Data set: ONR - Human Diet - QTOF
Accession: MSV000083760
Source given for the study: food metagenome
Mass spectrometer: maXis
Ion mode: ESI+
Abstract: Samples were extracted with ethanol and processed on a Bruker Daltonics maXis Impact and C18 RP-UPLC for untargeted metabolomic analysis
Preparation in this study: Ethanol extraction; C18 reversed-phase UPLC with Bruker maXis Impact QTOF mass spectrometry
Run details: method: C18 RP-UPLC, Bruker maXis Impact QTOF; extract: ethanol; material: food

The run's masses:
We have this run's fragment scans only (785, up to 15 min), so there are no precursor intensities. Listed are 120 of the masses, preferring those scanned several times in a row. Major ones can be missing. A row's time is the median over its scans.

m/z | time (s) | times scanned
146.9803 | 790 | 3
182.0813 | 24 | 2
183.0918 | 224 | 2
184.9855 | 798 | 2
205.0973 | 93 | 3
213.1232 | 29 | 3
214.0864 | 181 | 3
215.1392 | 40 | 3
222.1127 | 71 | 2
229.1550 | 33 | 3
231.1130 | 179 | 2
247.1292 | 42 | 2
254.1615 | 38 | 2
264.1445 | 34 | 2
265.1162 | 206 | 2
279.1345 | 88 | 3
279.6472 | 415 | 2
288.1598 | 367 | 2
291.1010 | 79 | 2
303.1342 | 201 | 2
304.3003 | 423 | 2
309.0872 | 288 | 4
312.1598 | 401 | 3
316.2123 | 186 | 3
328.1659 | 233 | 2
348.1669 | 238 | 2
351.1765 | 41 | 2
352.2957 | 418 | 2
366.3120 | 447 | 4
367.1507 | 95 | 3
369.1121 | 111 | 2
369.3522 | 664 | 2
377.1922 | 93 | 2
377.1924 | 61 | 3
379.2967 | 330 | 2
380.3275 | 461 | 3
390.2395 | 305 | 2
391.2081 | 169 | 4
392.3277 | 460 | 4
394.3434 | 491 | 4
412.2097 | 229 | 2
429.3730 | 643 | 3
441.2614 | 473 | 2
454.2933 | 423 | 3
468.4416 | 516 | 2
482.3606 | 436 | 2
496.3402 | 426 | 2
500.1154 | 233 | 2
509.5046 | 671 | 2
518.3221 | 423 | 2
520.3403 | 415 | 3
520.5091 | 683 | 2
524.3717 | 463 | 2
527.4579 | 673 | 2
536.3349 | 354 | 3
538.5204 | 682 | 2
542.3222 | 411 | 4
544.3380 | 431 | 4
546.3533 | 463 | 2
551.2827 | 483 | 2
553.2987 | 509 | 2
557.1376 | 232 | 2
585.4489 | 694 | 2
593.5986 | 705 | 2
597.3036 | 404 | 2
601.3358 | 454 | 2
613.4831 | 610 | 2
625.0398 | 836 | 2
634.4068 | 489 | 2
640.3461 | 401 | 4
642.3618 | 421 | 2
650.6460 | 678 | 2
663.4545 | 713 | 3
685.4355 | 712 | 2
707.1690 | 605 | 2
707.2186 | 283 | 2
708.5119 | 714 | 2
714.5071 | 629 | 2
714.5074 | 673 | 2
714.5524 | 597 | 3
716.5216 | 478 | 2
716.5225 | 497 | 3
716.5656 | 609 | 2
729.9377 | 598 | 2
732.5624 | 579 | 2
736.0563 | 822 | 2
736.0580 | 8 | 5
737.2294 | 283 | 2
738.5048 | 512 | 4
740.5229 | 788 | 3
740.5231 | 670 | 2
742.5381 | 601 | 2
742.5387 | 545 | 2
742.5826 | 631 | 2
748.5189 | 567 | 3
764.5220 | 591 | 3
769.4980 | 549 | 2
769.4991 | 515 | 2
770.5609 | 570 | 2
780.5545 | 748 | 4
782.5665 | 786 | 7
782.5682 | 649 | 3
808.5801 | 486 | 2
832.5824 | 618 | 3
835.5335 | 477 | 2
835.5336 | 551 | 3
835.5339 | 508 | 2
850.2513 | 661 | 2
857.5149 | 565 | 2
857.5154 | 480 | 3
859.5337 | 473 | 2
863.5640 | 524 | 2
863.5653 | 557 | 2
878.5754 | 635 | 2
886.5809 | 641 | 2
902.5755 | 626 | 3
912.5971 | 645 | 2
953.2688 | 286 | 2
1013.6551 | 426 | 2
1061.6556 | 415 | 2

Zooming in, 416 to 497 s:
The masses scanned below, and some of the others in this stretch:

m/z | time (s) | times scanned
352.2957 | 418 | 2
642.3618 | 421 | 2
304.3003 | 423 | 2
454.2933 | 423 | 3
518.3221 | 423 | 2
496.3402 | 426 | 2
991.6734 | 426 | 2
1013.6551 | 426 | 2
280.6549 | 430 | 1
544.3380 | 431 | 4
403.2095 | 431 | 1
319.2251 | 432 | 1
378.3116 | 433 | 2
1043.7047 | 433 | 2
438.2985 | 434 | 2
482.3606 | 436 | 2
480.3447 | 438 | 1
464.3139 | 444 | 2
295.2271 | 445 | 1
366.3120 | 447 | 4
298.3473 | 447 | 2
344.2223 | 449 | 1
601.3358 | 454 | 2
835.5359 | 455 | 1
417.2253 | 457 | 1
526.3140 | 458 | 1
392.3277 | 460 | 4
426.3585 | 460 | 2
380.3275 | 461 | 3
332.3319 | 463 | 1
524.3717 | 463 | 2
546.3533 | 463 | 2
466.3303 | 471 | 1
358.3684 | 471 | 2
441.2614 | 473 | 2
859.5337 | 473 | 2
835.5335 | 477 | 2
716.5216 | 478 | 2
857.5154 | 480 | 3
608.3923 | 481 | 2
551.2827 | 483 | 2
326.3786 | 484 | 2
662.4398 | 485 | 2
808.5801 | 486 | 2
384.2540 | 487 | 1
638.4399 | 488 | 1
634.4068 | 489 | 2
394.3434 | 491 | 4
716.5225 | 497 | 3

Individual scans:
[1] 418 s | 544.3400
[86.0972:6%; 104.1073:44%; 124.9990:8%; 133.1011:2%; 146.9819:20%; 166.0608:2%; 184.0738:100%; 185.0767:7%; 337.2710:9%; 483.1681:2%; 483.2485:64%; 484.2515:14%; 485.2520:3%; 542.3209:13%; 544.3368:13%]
Probably LPC 20:4, C28H50NO7P, as [M+H]+. (p = 0.73).
Peak formulas, by exact mass:
  544.3368 precursor
  184.0738 C5H15NO4P+
  104.1073 C5H14NO+
  86.0972 C5H12N+

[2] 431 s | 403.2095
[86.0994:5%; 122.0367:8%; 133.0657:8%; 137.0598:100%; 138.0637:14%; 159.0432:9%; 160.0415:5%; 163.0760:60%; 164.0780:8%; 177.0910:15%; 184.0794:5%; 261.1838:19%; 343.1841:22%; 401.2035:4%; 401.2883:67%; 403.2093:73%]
Likely Diacetoxy-6-gingerdiol, CCCCCC(CC(CCc1ccc(O)c(OC)c1)OC(C)=O)OC(C)=O or a close isomer (C21H32O6, [M+Na]+). (p = 0.74). Likely class: Fatty Acyls.
Peak formulas, by exact mass:
  261.1838 C15H26NaO2+
  177.0910 C11H13O2+
  163.0760 C10H11O2+
  137.0598 C8H9O2+
  133.0657 C9H9O+

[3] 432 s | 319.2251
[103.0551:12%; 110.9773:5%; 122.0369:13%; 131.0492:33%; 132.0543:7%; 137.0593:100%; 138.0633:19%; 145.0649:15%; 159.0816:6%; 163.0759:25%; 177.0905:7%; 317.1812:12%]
C20H31O3+; most likely C20H30O3 as [M+H]+. No structure assigned. (p = 0.74).
Peak formulas, by exact mass:
  177.0905 C11H13O2+
  163.0759 C10H11O2+
  159.0816 C11H11O+
  145.0649 C10H9O+
  137.0593 C8H9O2+
  131.0492 C9H7O+
  122.0369 C7H6O2+•
  103.0551 C8H7+
Ranked candidates for C20H30O3 [M+H]+:
  1-(4-hydroxy-3-methoxyphenyl)-11-methyldodec-9-en-3-one, COc1cc(CCC(=O)CCCCCC=CC(C)C)ccc1O (0.12)
  1-(4-hydroxy-3-methoxyphenyl)-11-methyldodec-8-en-3-one, COc1cc(CCC(=O)CCCCC=CCC(C)C)ccc1O (0.06)
  1-(4-hydroxy-3-methoxyphenyl)-10-methyldodec-8-en-3-one, CCC(C)C=CCCCCC(=O)CCc1ccc(O)c(OC)c1 (0.06)
  none of these (0.76)

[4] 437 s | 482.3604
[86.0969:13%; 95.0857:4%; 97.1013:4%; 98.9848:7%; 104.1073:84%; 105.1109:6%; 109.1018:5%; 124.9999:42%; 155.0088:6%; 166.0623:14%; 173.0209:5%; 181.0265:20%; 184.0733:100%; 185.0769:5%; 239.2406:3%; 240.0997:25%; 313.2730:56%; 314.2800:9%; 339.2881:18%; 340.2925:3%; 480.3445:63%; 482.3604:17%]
Probably LPC O-16:0, C24H52NO6P, as [M+H]+. (p = 0.74).
Peak formulas, by exact mass:
  482.3604 precursor
  240.0997 C8H19NO5P+
  184.0733 C5H15NO4P+
  181.0265 C5H10O5P+
  173.0209 C3H10O6P+
  166.0623 C5H13NO3P+
  124.9999 C2H6O4P+
  109.1018 C8H13+
  104.1073 C5H14NO+
  98.9848 H4O4P+
  95.0857 C7H11+
  86.0969 C5H12N+

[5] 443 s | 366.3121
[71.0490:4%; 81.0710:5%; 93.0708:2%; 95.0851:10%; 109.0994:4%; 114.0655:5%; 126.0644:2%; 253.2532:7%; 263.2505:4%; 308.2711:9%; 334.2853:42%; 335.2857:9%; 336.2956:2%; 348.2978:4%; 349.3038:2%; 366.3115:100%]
Ion formula probably C21H40N3O2+. (p = 0.77).
Peak formulas, by exact mass:
  366.3115 precursor
  334.2853 C20H36N3O+
  253.2532 C17H33O+
  114.0655 C4H8N3O+
  95.0851 C7H11+
  93.0708 C7H9+
  71.0490 C4H7O+

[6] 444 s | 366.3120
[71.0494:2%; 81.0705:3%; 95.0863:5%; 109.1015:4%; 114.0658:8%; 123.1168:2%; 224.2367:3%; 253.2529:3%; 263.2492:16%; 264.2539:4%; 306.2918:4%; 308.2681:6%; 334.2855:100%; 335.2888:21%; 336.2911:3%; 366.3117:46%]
C21H40N3O2+; most likely C21H39N3O2 as [M+H]+. No structure assigned. (p = 0.70).
Peak formulas, by exact mass:
  366.3117 precursor
  334.2855 C20H36N3O+
  263.2492 C17H31N2+
  114.0658 C4H8N3O+
  95.0863 C7H11+

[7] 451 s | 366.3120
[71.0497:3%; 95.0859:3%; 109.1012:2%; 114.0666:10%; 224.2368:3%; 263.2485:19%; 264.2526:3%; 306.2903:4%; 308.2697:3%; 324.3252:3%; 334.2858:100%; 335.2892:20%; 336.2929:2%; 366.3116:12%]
C21H40N3O2+; most likely C21H39N3O2 as [M+H]+. No structure assigned. (p = 0.70).
Peak formulas, by exact mass:
  366.3116 precursor
  334.2858 C20H36N3O+
  306.2903 C19H36N3+
  263.2485 C17H31N2+
  114.0666 C4H8N3O+

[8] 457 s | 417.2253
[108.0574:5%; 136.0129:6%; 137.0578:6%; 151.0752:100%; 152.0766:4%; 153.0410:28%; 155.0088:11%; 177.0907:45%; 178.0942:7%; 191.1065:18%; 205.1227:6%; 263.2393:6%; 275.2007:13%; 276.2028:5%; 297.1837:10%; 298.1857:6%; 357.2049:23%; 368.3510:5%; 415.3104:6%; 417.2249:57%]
Likely CCCCCC(CC(CCc1ccc(OC)c(OC)c1)OC(C)=O)OC(C)=O or a close isomer (C22H34O6, [M+Na]+). (p = 0.71).
Peak formulas, by exact mass:
  417.2249 precursor
  357.2049 C20H30NaO4+
  297.1837 C18H26NaO2+
  275.2007 C18H27O2+
  205.1227 C13H17O2+
  191.1065 C12H15O2+
  177.0907 C11H13O2+
  151.0752 C9H11O2+
  137.0578 C6H10NaO2+

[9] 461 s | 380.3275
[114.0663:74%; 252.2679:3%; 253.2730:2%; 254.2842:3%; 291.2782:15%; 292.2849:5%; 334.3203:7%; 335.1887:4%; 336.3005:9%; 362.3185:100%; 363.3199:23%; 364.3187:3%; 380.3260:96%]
C22H42N3O2+; most likely C22H41N3O2 as [M+H]+. No structure assigned.

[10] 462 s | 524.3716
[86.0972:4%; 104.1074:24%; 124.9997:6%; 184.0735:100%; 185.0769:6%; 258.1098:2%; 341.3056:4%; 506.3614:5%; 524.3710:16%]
Lipid: LPC 18:0 (C26H54NO7P, [M+H]+).
Peak formulas, by exact mass:
  524.3710 precursor
  506.3614 C26H53NO6P+
  184.0735 C5H15NO4P+
  124.9997 C2H6O4P+
  104.1074 C5H14NO+
  86.0972 C5H12N+

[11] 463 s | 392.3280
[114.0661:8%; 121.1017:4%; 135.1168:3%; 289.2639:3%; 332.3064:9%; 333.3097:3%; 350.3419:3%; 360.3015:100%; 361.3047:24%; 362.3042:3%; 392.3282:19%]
Losses from the precursor: CH4O to 360.3015. Fragments with one fitting formula: 114.0661 C4H8N3O+. Tentative formulas, best first: C23H42N3O2+, score 0.30. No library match.

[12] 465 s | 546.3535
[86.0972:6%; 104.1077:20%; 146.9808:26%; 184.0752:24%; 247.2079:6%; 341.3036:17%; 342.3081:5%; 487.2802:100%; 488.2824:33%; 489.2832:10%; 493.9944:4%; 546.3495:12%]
Elutes with scan 10, and the two masses fit one molecule, C26H54NO7P, as [M+H]+ there and [M+Na]+ here. Tentatively the lipid LPC 18:0 (C26H54NO7P, [M+Na]+). (p = 0.54).
Peak formulas, by exact mass:
  546.3495 precursor
  487.2802 C23H45NaO7P+
  184.0752 C12H10NO+
  104.1077 C5H14NO+
  86.0972 C5H12N+

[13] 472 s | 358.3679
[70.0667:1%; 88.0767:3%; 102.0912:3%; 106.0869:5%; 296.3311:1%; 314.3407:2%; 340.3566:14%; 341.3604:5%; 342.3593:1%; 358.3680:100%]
Composition C22H48NO2+; not identified further.

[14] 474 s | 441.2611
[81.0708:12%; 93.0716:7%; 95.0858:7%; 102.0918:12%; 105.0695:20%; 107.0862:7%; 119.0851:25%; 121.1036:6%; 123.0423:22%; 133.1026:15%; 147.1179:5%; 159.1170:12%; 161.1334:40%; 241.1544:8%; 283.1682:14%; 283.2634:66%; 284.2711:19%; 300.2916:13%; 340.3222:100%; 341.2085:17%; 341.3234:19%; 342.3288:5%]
C25H38NaO5+; most likely C25H38O5 as [M+Na]+. No structure assigned. (p = 0.91). Likely class: Prenol lipids. A better scan would help confirm this.
Peak formulas, by exact mass:
  341.2085 C20H30NaO3+
  283.2634 C18H35O2+
  161.1334 C12H17+
  159.1170 C12H15+
  147.1179 C11H15+
  123.0423 C5H8NaO2+
  119.0851 C9H11+
  107.0862 C8H11+
  105.0695 C8H9+
  95.0858 C7H11+
  81.0708 C6H9+
Ranked candidates for C25H38O5 [M+Na]+:
  CC=C(C)C(=O)OC1C=C(C)CCC=C(C)CC(OC(=O)C(C)=CC)C1C(C)(C)O (0.15)
  C=C(C)C1CC2(C)C(C)CC(OC(=O)C(C)=CC)CC2C(OC(=O)C(C)=CC)C1O (0.07)
  none of these (0.78)

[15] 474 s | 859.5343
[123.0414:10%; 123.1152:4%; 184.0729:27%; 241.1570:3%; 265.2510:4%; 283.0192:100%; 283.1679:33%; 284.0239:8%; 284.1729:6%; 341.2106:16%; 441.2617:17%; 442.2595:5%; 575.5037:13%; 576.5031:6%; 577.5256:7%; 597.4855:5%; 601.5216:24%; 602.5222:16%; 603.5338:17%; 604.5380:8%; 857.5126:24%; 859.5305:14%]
Elutes with scan 14, and together they fit one molecule, C25H38O5, as [M+Na]+ there and [2M+Na]+ here. That would make the ion C50H76NaO10+.

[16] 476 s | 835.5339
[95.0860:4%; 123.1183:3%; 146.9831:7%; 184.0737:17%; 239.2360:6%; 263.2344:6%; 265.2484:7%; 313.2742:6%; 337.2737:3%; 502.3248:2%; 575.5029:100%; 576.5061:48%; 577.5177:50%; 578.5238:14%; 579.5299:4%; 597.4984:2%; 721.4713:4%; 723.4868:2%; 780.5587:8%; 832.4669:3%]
Tentatively the lipid PI 34:2 (C43H79O13P, [M+H]+). (p = 0.63).
Peak formulas, by exact mass:
  575.5029 C37H67O4+
  313.2742 C19H37O3+
  95.0860 C7H11+

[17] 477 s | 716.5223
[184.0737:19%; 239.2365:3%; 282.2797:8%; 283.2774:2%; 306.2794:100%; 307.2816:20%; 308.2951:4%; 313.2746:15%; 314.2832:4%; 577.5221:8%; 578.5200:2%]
Tentatively LNAPE 16:0/N-18:2, CCCCCC=CCC=CCCCCCCCC(=O)NCCOP(=O)(O)OCC(O)COC(=O)CCCCCCCCCCCCCCC or a related isomer (C39H74NO8P, [M+H]+). (p = 0.69). Likely class: Glycerophospholipids.
Peak formulas, by exact mass:
  313.2746 C19H37O3+
  306.2794 C20H36NO+
  282.2797 C18H36NO+
  184.0737 C5H15NO4P+

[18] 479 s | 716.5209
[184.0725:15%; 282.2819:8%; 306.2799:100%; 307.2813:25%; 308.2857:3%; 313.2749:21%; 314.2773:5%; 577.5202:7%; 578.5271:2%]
Tentatively LNAPE 16:0/N-18:2, CCCCCC=CCC=CCCCCCCCC(=O)NCCOP(=O)(O)OCC(O)COC(=O)CCCCCCCCCCCCCCC or a related isomer (C39H74NO8P, [M+H]+). (p = 0.69). Likely class: Glycerophospholipids.
Peak formulas, by exact mass:
  577.5202 C37H69O4+
  313.2749 C19H37O3+
  306.2799 C20H36NO+

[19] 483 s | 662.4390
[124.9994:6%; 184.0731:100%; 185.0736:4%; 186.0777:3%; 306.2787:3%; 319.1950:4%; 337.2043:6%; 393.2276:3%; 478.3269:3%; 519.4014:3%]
Probably PS O-28:2, C34H64NO9P, as [M+H]+. (p = 0.73).
Peak formulas, by exact mass:
  184.0731 C5H15NO4P+
  124.9994 C2H6O4P+

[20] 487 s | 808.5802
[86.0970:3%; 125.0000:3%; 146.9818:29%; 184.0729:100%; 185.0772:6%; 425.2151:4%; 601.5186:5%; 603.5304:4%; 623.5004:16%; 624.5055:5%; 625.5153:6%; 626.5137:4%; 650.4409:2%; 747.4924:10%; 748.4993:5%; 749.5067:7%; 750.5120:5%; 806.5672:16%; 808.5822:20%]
Tentatively the lipid PC 38:6 (C46H80NO8P, [M+H]+). The selected precursor is its M+2 isotope peak. (p = 0.52)

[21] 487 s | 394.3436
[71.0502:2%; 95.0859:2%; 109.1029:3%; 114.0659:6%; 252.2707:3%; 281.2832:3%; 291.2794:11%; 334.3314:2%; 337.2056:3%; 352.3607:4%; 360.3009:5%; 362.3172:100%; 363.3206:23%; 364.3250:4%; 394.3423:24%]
Losses from the precursor: CH4O to 362.3172. Fragments with one fitting formula: 114.0659 C4H8N3O+. Tentative formulas, best first: C23H44N3O2+, score 0.22. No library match.

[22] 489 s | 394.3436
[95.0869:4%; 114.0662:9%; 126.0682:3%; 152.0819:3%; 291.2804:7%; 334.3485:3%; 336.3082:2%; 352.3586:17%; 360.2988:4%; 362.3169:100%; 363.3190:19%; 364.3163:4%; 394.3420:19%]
Losses from the precursor: CH4O to 362.3169. Fragments with one fitting formula: 114.0662 C4H8N3O+. Tentative formulas, best first: C23H44N3O2+, score 0.21. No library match.

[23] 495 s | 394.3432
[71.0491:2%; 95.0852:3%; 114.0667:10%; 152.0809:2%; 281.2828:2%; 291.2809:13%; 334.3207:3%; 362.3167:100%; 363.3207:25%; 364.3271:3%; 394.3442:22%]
Losses from the precursor: CH4O to 362.3167. Fragments with one fitting formula: 114.0667 C4H8N3O+. Tentative formulas, best first: C23H44N3O2+, score 0.33. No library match.

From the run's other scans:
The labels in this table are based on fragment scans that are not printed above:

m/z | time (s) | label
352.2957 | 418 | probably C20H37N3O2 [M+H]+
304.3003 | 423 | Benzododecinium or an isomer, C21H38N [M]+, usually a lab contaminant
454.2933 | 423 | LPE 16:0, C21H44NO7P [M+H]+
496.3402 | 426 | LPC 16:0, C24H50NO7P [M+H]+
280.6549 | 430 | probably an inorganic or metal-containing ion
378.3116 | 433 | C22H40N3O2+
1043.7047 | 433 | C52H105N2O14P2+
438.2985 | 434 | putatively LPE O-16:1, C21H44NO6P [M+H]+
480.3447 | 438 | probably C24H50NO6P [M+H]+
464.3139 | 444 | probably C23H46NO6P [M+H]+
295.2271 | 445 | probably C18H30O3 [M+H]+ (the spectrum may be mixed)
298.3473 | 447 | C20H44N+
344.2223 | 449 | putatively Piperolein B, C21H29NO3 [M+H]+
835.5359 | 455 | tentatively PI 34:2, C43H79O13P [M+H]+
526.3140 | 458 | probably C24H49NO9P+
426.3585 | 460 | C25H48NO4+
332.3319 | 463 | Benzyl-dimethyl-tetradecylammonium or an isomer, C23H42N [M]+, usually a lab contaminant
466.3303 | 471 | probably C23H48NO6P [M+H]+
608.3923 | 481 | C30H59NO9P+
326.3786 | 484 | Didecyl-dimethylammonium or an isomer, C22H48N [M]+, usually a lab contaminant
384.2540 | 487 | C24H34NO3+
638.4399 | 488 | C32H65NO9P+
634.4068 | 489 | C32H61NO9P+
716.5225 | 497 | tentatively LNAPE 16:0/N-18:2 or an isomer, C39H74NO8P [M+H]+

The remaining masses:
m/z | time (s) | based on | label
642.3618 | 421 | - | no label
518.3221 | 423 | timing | probably [M+Na]+ of the molecule that gives 496.3402 (LPC 16:0)
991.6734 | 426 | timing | probably [2M+H]+ of the molecule that gives 496.3402 (LPC 16:0)
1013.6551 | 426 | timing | probably [2M+Na]+ of the molecule that gives 496.3402 (LPC 16:0)
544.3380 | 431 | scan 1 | likely LPC 20:4, C28H50NO7P [M+H]+
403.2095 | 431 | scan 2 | likely Diacetoxy-6-gingerdiol or an isomer, C21H32O6 [M+Na]+
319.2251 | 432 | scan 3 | probably C20H30O3 [M+H]+
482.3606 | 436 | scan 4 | likely LPC O-16:0, C24H52NO6P [M+H]+
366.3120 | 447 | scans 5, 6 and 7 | probably C21H39N3O2 [M+H]+
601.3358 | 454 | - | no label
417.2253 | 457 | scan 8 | likely CCCCCC(CC(CCc1ccc(OC)c(OC)c1)OC(C)=O)OC(C)=O or an isomer, C22H34O6 [M+Na]+
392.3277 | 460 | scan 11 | no label
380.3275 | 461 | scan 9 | probably C22H41N3O2 [M+H]+
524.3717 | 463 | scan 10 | LPC 18:0, C26H54NO7P [M+H]+
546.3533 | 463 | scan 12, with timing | probably [M+Na]+ of the molecule that gives 524.3717 (LPC 18:0)
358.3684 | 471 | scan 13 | probably C22H48NO2+
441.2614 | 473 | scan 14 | probably C25H38O5 [M+Na]+
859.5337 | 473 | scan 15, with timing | probably [2M+Na]+ of the molecule that gives 441.2614 (C25H38O5)
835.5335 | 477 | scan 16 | tentatively PI 34:2, C43H79O13P [M+H]+
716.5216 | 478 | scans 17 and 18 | tentatively LNAPE 16:0/N-18:2 or an isomer, C39H74NO8P [M+H]+
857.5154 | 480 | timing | probably [M+Na]+ of the molecule that gives 835.5335 (tentatively PI 34:2)
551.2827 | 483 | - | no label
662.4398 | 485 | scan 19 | likely PS O-28:2, C34H64NO9P [M+H]+
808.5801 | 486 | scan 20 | perhaps an isotope peak of C46H81NO8P+
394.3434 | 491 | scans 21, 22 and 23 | no label

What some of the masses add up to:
- At 426 s, 4 masses probably come from one molecule, LPC 16:0 (C24H50NO7P): 496.3402 [M+H]+, 518.3221 [M+Na]+, 991.6734 [2M+H]+ and 1013.6551 [2M+Na]+.
- At 463 s, 2 masses probably come from one molecule, LPC 18:0 (C26H54NO7P): 524.3717 [M+H]+ and 546.3533 [M+Na]+.
- At 473 s, 2 masses probably come from one molecule, C25H38O5: 441.2614 [M+Na]+ and 859.5337 [2M+Na]+.
- At 477 s, 2 masses probably come from one molecule, tentatively PI 34:2 (C43H79O13P): 835.5335 [M+H]+ and 857.5154 [M+Na]+.